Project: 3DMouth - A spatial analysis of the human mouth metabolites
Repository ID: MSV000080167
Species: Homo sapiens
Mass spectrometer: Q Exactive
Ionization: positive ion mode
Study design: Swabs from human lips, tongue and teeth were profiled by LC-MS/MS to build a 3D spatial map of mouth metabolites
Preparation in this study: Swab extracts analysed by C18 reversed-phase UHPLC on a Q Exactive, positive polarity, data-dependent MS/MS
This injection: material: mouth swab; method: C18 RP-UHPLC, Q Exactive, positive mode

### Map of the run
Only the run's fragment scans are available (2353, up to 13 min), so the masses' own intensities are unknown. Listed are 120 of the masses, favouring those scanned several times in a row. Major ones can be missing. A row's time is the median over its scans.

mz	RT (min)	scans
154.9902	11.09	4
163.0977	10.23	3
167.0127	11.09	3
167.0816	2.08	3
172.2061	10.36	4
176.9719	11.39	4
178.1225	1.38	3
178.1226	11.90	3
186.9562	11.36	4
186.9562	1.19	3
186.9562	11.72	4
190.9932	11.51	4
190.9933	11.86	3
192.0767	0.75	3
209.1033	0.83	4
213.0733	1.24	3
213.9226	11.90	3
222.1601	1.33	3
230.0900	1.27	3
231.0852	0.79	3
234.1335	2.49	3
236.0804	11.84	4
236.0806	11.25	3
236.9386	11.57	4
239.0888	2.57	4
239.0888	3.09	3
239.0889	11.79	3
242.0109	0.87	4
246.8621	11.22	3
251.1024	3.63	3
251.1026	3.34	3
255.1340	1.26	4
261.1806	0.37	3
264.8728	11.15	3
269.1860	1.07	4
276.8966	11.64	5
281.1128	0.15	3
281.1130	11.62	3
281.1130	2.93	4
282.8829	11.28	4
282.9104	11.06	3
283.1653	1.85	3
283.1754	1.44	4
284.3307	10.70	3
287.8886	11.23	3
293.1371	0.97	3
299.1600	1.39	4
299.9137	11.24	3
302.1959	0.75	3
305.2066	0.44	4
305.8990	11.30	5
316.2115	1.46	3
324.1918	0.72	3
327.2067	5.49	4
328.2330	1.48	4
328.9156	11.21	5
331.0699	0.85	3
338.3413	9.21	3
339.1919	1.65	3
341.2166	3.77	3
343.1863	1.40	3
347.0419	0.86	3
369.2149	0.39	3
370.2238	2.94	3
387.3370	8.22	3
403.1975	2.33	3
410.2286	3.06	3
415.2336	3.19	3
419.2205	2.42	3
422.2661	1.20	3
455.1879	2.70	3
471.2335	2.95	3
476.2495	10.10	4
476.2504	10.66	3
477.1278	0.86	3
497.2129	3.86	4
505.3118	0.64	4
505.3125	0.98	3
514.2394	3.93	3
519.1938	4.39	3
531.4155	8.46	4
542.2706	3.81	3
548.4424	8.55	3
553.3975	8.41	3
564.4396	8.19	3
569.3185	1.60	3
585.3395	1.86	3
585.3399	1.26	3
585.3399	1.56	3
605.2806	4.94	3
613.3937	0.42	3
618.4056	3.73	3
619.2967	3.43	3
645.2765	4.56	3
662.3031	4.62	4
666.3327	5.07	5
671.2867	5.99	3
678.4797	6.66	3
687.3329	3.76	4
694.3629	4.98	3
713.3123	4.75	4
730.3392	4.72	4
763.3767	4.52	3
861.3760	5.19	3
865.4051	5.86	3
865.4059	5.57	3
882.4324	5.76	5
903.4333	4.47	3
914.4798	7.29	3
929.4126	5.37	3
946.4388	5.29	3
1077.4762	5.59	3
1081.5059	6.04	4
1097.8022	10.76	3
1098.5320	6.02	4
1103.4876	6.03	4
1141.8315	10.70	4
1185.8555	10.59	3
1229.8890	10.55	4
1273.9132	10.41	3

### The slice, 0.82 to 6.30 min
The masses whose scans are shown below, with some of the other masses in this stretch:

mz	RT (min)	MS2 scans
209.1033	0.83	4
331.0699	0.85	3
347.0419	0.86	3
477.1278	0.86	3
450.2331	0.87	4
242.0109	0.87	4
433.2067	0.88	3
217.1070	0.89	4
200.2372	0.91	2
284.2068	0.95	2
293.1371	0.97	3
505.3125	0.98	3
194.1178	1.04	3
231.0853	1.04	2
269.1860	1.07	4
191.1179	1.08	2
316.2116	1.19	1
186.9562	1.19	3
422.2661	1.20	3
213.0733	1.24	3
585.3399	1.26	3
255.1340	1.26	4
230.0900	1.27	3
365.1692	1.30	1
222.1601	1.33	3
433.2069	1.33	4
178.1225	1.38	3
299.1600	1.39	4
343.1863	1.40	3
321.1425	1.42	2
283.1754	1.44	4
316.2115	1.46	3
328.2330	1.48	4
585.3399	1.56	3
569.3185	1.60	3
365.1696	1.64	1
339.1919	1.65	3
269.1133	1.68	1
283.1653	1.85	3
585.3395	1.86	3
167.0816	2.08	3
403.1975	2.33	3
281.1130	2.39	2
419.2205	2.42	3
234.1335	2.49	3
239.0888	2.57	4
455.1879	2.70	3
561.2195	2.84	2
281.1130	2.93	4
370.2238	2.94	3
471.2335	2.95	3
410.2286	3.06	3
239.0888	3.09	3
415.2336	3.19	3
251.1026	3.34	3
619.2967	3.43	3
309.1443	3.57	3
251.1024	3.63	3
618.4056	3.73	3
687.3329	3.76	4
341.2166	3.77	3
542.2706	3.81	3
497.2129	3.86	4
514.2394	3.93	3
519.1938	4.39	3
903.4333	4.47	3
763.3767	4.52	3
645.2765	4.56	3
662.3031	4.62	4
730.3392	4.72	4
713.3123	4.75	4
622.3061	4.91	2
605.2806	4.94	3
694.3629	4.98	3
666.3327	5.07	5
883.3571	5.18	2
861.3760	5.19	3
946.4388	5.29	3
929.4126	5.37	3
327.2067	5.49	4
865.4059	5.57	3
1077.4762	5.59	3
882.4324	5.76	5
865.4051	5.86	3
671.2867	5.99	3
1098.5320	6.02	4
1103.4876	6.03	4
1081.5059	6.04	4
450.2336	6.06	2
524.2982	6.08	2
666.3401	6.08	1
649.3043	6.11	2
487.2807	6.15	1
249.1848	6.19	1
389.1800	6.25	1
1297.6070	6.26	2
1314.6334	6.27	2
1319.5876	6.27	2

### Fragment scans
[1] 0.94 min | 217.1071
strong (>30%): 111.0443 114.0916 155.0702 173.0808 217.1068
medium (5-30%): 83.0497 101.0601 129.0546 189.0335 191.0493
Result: Best ion formula, uncertain: C10H17O5+. Confidence 0.78.
Peak assignments:
  m/z 217.1068 C10H17O5+ precursor
  m/z 129.0546 C6H9O3+
  m/z 111.0443 C6H7O2+
  m/z 101.0601 C5H9O2+
  m/z 83.0497 C5H7O+

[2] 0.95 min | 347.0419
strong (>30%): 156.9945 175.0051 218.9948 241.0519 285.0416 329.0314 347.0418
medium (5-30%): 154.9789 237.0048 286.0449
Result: Likely metal adduct ion. Confidence 0.59.

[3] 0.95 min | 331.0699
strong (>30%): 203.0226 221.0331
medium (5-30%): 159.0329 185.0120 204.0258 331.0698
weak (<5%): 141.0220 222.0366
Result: Losses from the precursor: C6H10O4 to 185.0120. Candidate ion formulas, none certain: C12H16N2O7P+, score 0.60; C11H15N4O6S+, score 0.24. If right, neutral C12H15N2O7P, [M+H]+. If C12H16N2O7P+: peaks explained: 221.0331 C6H10N2O5P+, 203.0226 C6H8N2O4P+, 185.0120 C6H6N2O3P+.

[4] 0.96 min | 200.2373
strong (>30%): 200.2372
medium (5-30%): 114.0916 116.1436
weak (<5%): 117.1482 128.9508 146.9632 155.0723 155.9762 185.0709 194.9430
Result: Best ion formula, uncertain: C13H30N+.

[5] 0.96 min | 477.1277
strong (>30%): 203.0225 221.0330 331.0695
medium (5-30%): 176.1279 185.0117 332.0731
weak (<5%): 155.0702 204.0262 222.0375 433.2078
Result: Likely metal adduct ion. Confidence 0.73.

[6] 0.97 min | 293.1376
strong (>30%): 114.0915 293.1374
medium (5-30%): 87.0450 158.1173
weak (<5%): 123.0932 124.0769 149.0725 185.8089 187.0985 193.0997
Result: Small ions: 123.0932 C7H11N2+, 87.0450 C4H7O2+.

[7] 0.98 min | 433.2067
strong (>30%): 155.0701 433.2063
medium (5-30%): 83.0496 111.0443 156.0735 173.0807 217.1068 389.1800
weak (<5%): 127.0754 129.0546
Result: Tentatively 1,4,7,14,17,20-hexaoxacyclohexacosane-8,13,21,26-tetrone, O=C1CCCCC(=O)OCCOCCOC(=O)CCCCC(=O)OCCOCCO1 (C20H32O10, [M+H]+). Confidence 0.67. Class: Carboxylic acids and derivatives.
Chance of each structure for C20H32O10 [M+H]+:
  1,4,7,14,17,20-hexaoxacyclohexacosane-8,13,21,26-tetrone, O=C1CCCCC(=O)OCCOCCOC(=O)CCCCC(=O)OCCOCCO1 (67%)
  not listed (33%)
Peak assignments:
  m/z 433.2063 C20H33O10+ precursor
  m/z 389.1800 C18H29O9+
  m/z 217.1068 C10H17O5+
  m/z 129.0546 C6H9O3+
  m/z 127.0754 C7H11O2+
  m/z 111.0443 C6H7O2+
  m/z 83.0496 C5H7O+

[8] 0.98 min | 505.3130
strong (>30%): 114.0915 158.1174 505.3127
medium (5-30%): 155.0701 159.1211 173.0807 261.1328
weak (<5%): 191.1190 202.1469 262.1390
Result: Best ion formula, uncertain: C24H45N2O9+. Confidence 0.50.
Peak assignments:
  m/z 505.3127 C24H45N2O9+ precursor
  m/z 261.1328 C12H21O6+
  m/z 158.1174 C8H16NO2+
  m/z 114.0915 C6H12NO+

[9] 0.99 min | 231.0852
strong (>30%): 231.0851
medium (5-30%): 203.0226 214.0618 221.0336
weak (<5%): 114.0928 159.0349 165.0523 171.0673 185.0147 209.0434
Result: Best ion formula, uncertain: C9H12N4NaO2+. A better scan would help confirm this.

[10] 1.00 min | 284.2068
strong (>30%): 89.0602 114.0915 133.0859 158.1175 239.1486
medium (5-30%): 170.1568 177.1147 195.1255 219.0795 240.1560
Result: Best ion formula, uncertain: C12H30NO6+. A better scan would help confirm this. Confidence 0.80.
Peak assignments:
  m/z 239.1486 C10H23O6+
  m/z 133.0859 C6H13O3+
  m/z 89.0602 C4H9O2+

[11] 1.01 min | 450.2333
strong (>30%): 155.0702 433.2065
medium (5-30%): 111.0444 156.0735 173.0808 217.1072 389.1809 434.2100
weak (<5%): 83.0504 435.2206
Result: [M+NH4]+ of C20H32O10, probably 1,4,7,14,17,20-hexaoxacyclohexacosane-8,13,21,26-tetrone, O=C1CCCCC(=O)OCCOCCOC(=O)CCCCC(=O)OCCOCCO1. Confidence 0.74. Class: Carboxylic acids and derivatives.
Chance of each structure for C20H32O10 [M+NH4]+:
  1,4,7,14,17,20-hexaoxacyclohexacosane-8,13,21,26-tetrone, O=C1CCCCC(=O)OCCOCCOC(=O)CCCCC(=O)OCCOCCO1 (74%)
  not listed (26%)
Peak assignments:
  m/z 433.2065 C20H33O10+
  m/z 389.1809 C18H29O9+
  m/z 217.1072 C10H17O5+
  m/z 111.0444 C6H7O2+
  m/z 83.0504 C5H7O+

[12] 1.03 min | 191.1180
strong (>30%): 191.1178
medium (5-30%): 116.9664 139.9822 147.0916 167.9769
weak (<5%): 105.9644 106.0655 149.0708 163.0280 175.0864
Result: Best ion formula, uncertain: C11H15N2O+. A better scan would help confirm this.

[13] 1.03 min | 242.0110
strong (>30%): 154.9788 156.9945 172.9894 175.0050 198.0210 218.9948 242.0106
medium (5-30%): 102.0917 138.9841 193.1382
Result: Likely iron adduct ion: FeC8H12NO4+. Confidence 0.91.

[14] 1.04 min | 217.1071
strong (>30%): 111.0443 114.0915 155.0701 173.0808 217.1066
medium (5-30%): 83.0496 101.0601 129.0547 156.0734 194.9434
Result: Best ion formula, uncertain: C10H17O5+. Confidence 0.78. Class: Carboxylic acids and derivatives.
Peak assignments:
  m/z 217.1066 C10H17O5+ precursor
  m/z 129.0547 C6H9O3+
  m/z 111.0443 C6H7O2+
  m/z 101.0601 C5H9O2+
  m/z 83.0496 C5H7O+

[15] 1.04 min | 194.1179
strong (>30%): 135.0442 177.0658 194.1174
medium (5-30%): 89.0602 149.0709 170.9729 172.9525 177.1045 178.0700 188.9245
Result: The ion is C11H16NO2+.

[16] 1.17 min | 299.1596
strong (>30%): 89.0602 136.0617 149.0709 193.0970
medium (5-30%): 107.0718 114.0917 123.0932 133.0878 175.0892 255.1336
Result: Best ion formula, uncertain: C14H23N2O5+. A better scan would help confirm this. Confidence 0.56.
Peak assignments:
  m/z 255.1336 C12H19N2O4+
  m/z 193.0970 C10H13N2O2+
  m/z 149.0709 C8H9N2O+
  m/z 136.0617 C4H10NO4+
  m/z 133.0878 C6H13O3+
  m/z 123.0932 C7H11N2+
  m/z 114.0917 C6H12NO+
  m/z 107.0718 C4H11O3+
  m/z 89.0602 C4H9O2+

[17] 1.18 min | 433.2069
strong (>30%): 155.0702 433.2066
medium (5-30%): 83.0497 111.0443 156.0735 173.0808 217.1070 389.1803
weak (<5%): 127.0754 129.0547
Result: Tentatively 1,4,7,14,17,20-hexaoxacyclohexacosane-8,13,21,26-tetrone, O=C1CCCCC(=O)OCCOCCOC(=O)CCCCC(=O)OCCOCCO1 (C20H32O10, [M+H]+). Confidence 0.67. Class: Carboxylic acids and derivatives.
Chance of each structure for C20H32O10 [M+H]+:
  1,4,7,14,17,20-hexaoxacyclohexacosane-8,13,21,26-tetrone, O=C1CCCCC(=O)OCCOCCOC(=O)CCCCC(=O)OCCOCCO1 (67%)
  not listed (33%)
Peak assignments:
  m/z 433.2066 C20H33O10+ precursor
  m/z 389.1803 C18H29O9+
  m/z 217.1070 C10H17O5+
  m/z 129.0547 C6H9O3+
  m/z 127.0754 C7H11O2+
  m/z 111.0443 C6H7O2+
  m/z 83.0497 C5H7O+

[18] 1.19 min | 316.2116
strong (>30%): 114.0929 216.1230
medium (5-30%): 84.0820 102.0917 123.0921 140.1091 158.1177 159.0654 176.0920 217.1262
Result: Candidate ion formulas, none certain: C16H30NO5+, score 0.64. If right, neutral C16H29NO5, [M+H]+. If C16H30NO5+: peaks explained: 216.1230 C10H18NO4+, 176.0920 C7H14NO4+, 159.0654 C7H11O4+, 158.1177 C8H16NO2+, 140.1091 C8H14NO+, 114.0929 C6H12NO+, 102.0917 C5H12NO+, 84.0820 C5H10N+.

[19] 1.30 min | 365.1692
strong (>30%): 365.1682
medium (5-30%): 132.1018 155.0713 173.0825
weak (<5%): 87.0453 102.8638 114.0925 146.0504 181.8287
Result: Small ions: 87.0453 C4H7O2+. Candidate ion formulas, none certain: C18H25N2O6+, score 0.10.

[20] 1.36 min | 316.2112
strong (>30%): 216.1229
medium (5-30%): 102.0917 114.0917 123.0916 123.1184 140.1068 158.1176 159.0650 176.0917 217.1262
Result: Candidate ion formulas, none certain: C16H30NO5+, score 0.56. If right, neutral C16H29NO5, [M+H]+. If C16H30NO5+: peaks explained: 216.1229 C10H18NO4+, 176.0917 C7H14NO4+, 159.0650 C7H11O4+, 158.1176 C8H16NO2+, 140.1068 C8H14NO+, 123.1184 C9H15+, 114.0917 C6H12NO+, 102.0917 C5H12NO+.

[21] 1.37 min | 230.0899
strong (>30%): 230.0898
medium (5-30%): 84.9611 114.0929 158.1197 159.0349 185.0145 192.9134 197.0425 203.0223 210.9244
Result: The ion is C10H13N3NaO2+. Another ion of the same compound would help confirm this.

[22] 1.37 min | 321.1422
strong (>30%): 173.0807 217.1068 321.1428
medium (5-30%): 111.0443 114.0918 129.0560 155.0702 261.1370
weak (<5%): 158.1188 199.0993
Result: Candidate ion formulas, none certain: C16H21N2O5+, score 0.10.

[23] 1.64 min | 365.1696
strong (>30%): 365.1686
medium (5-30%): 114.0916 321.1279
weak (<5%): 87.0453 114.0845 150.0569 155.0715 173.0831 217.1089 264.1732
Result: Small ions: 87.0453 C4H7O2+.

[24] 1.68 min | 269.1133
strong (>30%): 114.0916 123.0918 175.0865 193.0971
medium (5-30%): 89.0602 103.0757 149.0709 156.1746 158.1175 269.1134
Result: Best ion formula, uncertain: C12H17N2O5+. Confidence 0.64.
Peak assignments:
  m/z 269.1134 C12H17N2O5+ precursor
  m/z 193.0971 C10H13N2O2+
  m/z 175.0865 C10H11N2O+
  m/z 149.0709 C8H9N2O+
  m/z 123.0918 C7H11N2+
  m/z 114.0916 C6H12NO+
  m/z 103.0757 C5H11O2+
  m/z 89.0602 C4H9O2+

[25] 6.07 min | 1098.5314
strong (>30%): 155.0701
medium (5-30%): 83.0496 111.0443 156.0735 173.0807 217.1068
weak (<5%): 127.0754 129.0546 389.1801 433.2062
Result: Ion C50H84NO25+, likely [M+NH4]+ of C50H80O25; structure open. Confidence 0.75.
Peak assignments:
  m/z 217.1068 C10H17O5+
  m/z 129.0546 C6H9O3+
  m/z 127.0754 C7H11O2+
  m/z 111.0443 C6H7O2+
  m/z 83.0496 C5H7O+

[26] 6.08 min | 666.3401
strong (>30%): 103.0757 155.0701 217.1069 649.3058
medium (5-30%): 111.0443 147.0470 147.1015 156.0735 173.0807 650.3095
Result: Ion C30H52NO15+, likely [M+NH4]+ of C30H48O15; structure open. Confidence 0.83. Class: Carboxylic acids and derivatives. A better scan would help confirm this.
Chance of each structure for C30H48O15 [M+NH4]+:
  O=C1CCCCC(=O)OCCOCCOC(=O)CCCCC(=O)OCCOCCOC(=O)CCCCC(=O)OCCOCCO1 (in silico) (17%)
  not listed (83%)
Peak assignments:
  m/z 649.3058 C30H49O15+
  m/z 217.1069 C10H17O5+
  m/z 147.1015 C7H15O3+
  m/z 111.0443 C6H7O2+
  m/z 103.0757 C5H11O2+

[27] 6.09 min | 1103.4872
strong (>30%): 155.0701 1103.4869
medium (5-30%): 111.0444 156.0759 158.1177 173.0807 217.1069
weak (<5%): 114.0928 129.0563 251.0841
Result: Appears at about the same time as scan 25, and the two masses fit one molecule, C50H80O25, as [M+NH4]+ there and [M+Na]+ here. From this scan alone: Best ion formula, uncertain: C52H79O25+. A better scan would help confirm this. Confidence 0.74.
Chance of each structure for C52H78O25 [M+H]+:
  COCC1OC(OC2C(COCc3ccccc3)OC(C)C(OC)C2OC)C(OC)C(OC)C1OC1OC(CO)C(OC2OC(CO)C(OC3OC4COC(c5ccccc5)OC4C(O)C3O)C(O)C2O)C(OC)C1OC (11%)
  not listed (89%)
Peak assignments:
  m/z 1103.4869 C52H79O25+ precursor
  m/z 251.0841 C20H11+
  m/z 217.1069 C10H17O5+
  m/z 129.0563 C6H9O3+
  m/z 111.0444 C6H7O2+

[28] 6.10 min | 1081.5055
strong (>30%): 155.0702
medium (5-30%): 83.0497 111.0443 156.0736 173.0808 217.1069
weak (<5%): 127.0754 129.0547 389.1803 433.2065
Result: Elutes with scan 25, and the two masses fit one molecule, C50H80O25, as [M+NH4]+ there and [M+H]+ here. That would make the ion C50H81O25+.
Peak assignments:
  m/z 217.1069 C10H17O5+
  m/z 129.0547 C6H9O3+
  m/z 127.0754 C7H11O2+
  m/z 111.0443 C6H7O2+
  m/z 83.0497 C5H7O+

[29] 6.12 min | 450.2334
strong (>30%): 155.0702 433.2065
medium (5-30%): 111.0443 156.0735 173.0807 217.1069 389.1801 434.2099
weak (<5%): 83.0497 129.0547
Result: [M+NH4]+ of C20H32O10, probably 1,4,7,14,17,20-hexaoxacyclohexacosane-8,13,21,26-tetrone, O=C1CCCCC(=O)OCCOCCOC(=O)CCCCC(=O)OCCOCCO1. Confidence 0.74. Class: Carboxylic acids and derivatives.
Chance of each structure for C20H32O10 [M+NH4]+:
  1,4,7,14,17,20-hexaoxacyclohexacosane-8,13,21,26-tetrone, O=C1CCCCC(=O)OCCOCCOC(=O)CCCCC(=O)OCCOCCO1 (74%)
  not listed (26%)
Peak assignments:
  m/z 433.2065 C20H33O10+
  m/z 389.1801 C18H29O9+
  m/z 217.1069 C10H17O5+
  m/z 111.0443 C6H7O2+
  m/z 83.0497 C5H7O+

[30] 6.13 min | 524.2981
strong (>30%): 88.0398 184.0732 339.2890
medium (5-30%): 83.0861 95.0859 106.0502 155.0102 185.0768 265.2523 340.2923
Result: A weak lead: LPS 18:1, C24H46NO9P, [M+H]+. Confidence 0.64.
Peak assignments:
  m/z 339.2890 C21H39O3+
  m/z 265.2523 C18H33O+
  m/z 184.0732 C5H15NO4P+
  m/z 155.0102 C3H8O5P+
  m/z 106.0502 C3H8NO3+
  m/z 95.0859 C7H11+
  m/z 88.0398 C3H6NO2+
  m/z 83.0861 C6H11+

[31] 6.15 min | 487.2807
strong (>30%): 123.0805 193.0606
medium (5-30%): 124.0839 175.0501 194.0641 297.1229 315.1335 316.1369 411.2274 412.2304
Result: Best ion formula, uncertain: C25H44O7P+. Another ion of the same compound would help confirm this. Confidence 0.57.
Peak assignments:
  m/z 411.2274 C22H36O5P+
  m/z 315.1335 C15H24O5P+
  m/z 297.1229 C15H22O4P+
  m/z 123.0805 C8H11O+

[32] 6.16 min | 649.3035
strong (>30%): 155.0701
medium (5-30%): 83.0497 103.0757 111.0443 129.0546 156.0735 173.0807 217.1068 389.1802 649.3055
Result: Best ion formula, uncertain: C30H49O15+. Confidence 0.66.
Chance of each structure for C30H48O15 [M+H]+:
  O=C1CCCCC(=O)OCCOCCOC(=O)CCCCC(=O)OCCOCCOC(=O)CCCCC(=O)OCCOCCO1 (in silico) (22%)
  not listed (78%)
Peak assignments:
  m/z 649.3055 C30H49O15+ precursor
  m/z 389.1802 C18H29O9+
  m/z 217.1068 C10H17O5+
  m/z 129.0546 C6H9O3+
  m/z 111.0443 C6H7O2+
  m/z 103.0757 C5H11O2+
  m/z 83.0497 C5H7O+

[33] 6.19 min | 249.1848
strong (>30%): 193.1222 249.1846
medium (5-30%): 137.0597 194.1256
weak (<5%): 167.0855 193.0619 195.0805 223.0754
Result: Ion C14H26NaO2+, likely [M+Na]+ of C14H26O2; structure open. Another ion of the same compound would help confirm this. Confidence 0.87.
Peak assignments:
  m/z 249.1846 C14H26NaO2+ precursor
  m/z 193.1222 C10H18NaO2+

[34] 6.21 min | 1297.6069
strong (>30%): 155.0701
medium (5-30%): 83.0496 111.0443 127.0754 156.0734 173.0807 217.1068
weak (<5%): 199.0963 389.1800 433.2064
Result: Best ion formula, uncertain: C60H97O30+. Confidence 0.66.
Peak assignments:
  m/z 217.1068 C10H17O5+
  m/z 127.0754 C7H11O2+
  m/z 111.0443 C6H7O2+
  m/z 83.0496 C5H7O+

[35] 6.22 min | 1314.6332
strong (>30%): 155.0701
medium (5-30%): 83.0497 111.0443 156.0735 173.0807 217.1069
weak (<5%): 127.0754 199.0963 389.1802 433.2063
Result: Ion C60H100NO30+, likely [2M+NH4]+ of C30H48O15; structure open. Another ion of the same compound would help confirm this. Confidence 0.89.
Peak assignments:
  m/z 217.1069 C10H17O5+
  m/z 127.0754 C7H11O2+
  m/z 111.0443 C6H7O2+
  m/z 83.0497 C5H7O+

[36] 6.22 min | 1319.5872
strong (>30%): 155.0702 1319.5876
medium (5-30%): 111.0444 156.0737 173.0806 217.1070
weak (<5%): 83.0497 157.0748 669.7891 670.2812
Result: Comes out with scan 35, and together they fit one molecule, C30H48O15, as [2M+NH4]+ there and [2M+Na]+ here. So this ion is probably C60H96NaO30+.
Peak assignments:
  m/z 1319.5876 C60H96NaO30+ precursor
  m/z 111.0444 C6H7O2+
  m/z 83.0497 C5H7O+

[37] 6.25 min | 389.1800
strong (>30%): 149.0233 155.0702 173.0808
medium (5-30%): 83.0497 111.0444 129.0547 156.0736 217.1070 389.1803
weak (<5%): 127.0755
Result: Tentatively 1,4,7,14,17-pentaoxacyclotricosane-8,13,18,23-tetrone, O=C1CCCCC(=O)OCCOC(=O)CCCCC(=O)OCCOCCO1 (C18H28O9, [M+H]+). Confidence 0.65.
Chance of each structure for C18H28O9 [M+H]+:
  1,4,7,14,17-pentaoxacyclotricosane-8,13,18,23-tetrone, O=C1CCCCC(=O)OCCOC(=O)CCCCC(=O)OCCOCCO1 (65%)
  not listed (35%)
Peak assignments:
  m/z 389.1803 C18H29O9+ precursor
  m/z 217.1070 C10H17O5+
  m/z 149.0233 C8H5O3+
  m/z 129.0547 C6H9O3+
  m/z 127.0755 C7H11O2+
  m/z 111.0444 C6H7O2+
  m/z 83.0497 C5H7O+

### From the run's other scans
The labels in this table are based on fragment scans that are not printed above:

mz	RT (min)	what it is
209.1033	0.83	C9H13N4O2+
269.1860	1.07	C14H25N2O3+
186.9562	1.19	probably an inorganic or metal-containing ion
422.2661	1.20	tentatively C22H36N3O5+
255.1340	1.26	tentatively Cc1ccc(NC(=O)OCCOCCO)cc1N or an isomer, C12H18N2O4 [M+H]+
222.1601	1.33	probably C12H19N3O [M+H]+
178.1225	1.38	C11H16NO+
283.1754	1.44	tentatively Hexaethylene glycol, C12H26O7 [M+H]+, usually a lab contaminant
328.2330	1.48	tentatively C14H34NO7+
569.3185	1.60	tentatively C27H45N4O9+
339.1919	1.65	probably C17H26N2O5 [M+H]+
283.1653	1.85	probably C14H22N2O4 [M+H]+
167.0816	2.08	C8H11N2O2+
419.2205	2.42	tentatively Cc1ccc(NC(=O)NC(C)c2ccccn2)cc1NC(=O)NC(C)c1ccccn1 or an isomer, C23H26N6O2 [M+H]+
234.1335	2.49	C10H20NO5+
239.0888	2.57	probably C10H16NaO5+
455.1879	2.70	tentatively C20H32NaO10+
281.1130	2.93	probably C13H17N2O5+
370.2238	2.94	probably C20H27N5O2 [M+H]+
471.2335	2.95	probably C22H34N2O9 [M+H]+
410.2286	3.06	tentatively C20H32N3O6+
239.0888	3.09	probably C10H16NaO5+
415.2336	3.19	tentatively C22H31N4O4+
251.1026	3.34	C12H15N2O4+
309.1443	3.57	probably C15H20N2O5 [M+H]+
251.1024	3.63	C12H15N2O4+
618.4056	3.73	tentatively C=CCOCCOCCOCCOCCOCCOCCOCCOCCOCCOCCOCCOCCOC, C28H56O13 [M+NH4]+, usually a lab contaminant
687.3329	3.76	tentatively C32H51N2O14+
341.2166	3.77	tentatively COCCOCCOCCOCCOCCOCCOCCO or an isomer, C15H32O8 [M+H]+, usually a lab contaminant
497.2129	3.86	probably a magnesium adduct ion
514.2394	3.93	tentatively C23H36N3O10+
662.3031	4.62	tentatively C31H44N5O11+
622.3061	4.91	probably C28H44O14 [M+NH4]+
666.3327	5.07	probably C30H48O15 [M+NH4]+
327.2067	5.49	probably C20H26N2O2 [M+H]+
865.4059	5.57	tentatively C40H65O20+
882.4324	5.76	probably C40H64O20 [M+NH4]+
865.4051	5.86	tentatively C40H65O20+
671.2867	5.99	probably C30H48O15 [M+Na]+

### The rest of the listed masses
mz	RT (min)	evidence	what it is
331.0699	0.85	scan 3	not assigned
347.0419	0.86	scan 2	probably a metal adduct ion
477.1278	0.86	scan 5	probably a metal adduct ion
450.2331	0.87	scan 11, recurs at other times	likely 1,4,7,14,17,20-hexaoxacyclohexacosane-8,13,21,26-tetrone, C20H32O10 [M+NH4]+, usually a lab contaminant (perhaps background, or a peak's tail)
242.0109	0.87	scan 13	probably an iron adduct ion
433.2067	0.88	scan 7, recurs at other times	tentatively 1,4,7,14,17,20-hexaoxacyclohexacosane-8,13,21,26-tetrone, C20H32O10 [M+H]+, usually a lab contaminant (perhaps background, or a peak's tail)
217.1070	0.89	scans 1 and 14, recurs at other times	tentatively C10H17O5+ (perhaps background, or a peak's tail)
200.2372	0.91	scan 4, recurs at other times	tentatively C13H30N+ (perhaps background, or a peak's tail)
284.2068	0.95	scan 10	tentatively C12H30NO6+
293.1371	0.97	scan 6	not assigned
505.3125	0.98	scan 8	tentatively C24H45N2O9+
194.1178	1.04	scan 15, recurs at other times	probably C11H16NO2+ (perhaps background, or a peak's tail)
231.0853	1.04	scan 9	tentatively C9H12N4NaO2+
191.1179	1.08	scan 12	tentatively C11H15N2O+
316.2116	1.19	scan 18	not assigned
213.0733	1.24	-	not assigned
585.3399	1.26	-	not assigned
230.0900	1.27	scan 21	probably C10H13N3NaO2+
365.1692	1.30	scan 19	not assigned
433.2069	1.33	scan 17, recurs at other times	tentatively 1,4,7,14,17,20-hexaoxacyclohexacosane-8,13,21,26-tetrone, C20H32O10 [M+H]+, usually a lab contaminant (perhaps background, or a peak's tail)
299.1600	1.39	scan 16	tentatively C14H23N2O5+
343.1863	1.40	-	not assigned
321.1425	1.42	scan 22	not assigned
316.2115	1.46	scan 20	not assigned
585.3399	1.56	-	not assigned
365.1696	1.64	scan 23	not assigned
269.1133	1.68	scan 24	tentatively C12H17N2O5+
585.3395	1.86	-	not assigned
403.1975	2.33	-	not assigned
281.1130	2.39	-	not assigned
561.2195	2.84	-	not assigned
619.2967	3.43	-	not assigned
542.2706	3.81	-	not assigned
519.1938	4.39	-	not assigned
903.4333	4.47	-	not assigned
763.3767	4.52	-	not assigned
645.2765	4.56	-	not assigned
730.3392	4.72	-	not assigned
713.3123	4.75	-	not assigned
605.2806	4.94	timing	probably [M+H]+ of the molecule that gives 622.3061 (C28H44O14)
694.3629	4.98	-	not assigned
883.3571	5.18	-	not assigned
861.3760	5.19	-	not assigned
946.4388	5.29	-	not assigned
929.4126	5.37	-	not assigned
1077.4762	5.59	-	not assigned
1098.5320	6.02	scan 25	probably C50H80O25 [M+NH4]+
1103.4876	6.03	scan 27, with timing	tentatively C52H79O25+, though it may just be [M+Na]+ of the molecule that gives 1098.5320 (C50H80O25)
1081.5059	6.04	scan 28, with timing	probably [M+H]+ of the molecule that gives 1098.5320 (C50H80O25)
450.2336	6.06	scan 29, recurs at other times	likely 1,4,7,14,17,20-hexaoxacyclohexacosane-8,13,21,26-tetrone, C20H32O10 [M+NH4]+, usually a lab contaminant (perhaps background, or a peak's tail)
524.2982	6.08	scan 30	tentatively LPS 18:1, C24H46NO9P [M+H]+
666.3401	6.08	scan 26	probably C30H48O15 [M+NH4]+
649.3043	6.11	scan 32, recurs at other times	tentatively C30H49O15+ (perhaps background, or a peak's tail)
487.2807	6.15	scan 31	tentatively C25H44O7P+
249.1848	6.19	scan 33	probably C14H26O2 [M+Na]+
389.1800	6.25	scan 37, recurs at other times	tentatively 1,4,7,14,17-pentaoxacyclotricosane-8,13,18,23-tetrone, C18H28O9 [M+H]+, usually a lab contaminant (perhaps background, or a peak's tail)
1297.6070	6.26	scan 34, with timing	probably [2M+H]+ of the molecule that gives 1314.6334 (C30H48O15)
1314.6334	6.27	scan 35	probably C30H48O15 [2M+NH4]+
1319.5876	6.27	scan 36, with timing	probably [2M+Na]+ of the molecule that gives 1314.6334 (C30H48O15)

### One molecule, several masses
- At 4.91 min, 2 masses probably come from one molecule, C28H44O14: 622.3061 [M+NH4]+ and 605.2806 [M+H]+.
- At 6.02 min, 2 masses probably come from one molecule, C50H80O25: 1098.5320 [M+NH4]+ and 1081.5059 [M+H]+.
- At 6.27 min, 3 masses probably come from one molecule, C30H48O15: 1314.6334 [2M+NH4]+, 1297.6070 [2M+H]+ and 1319.5876 [2M+Na]+.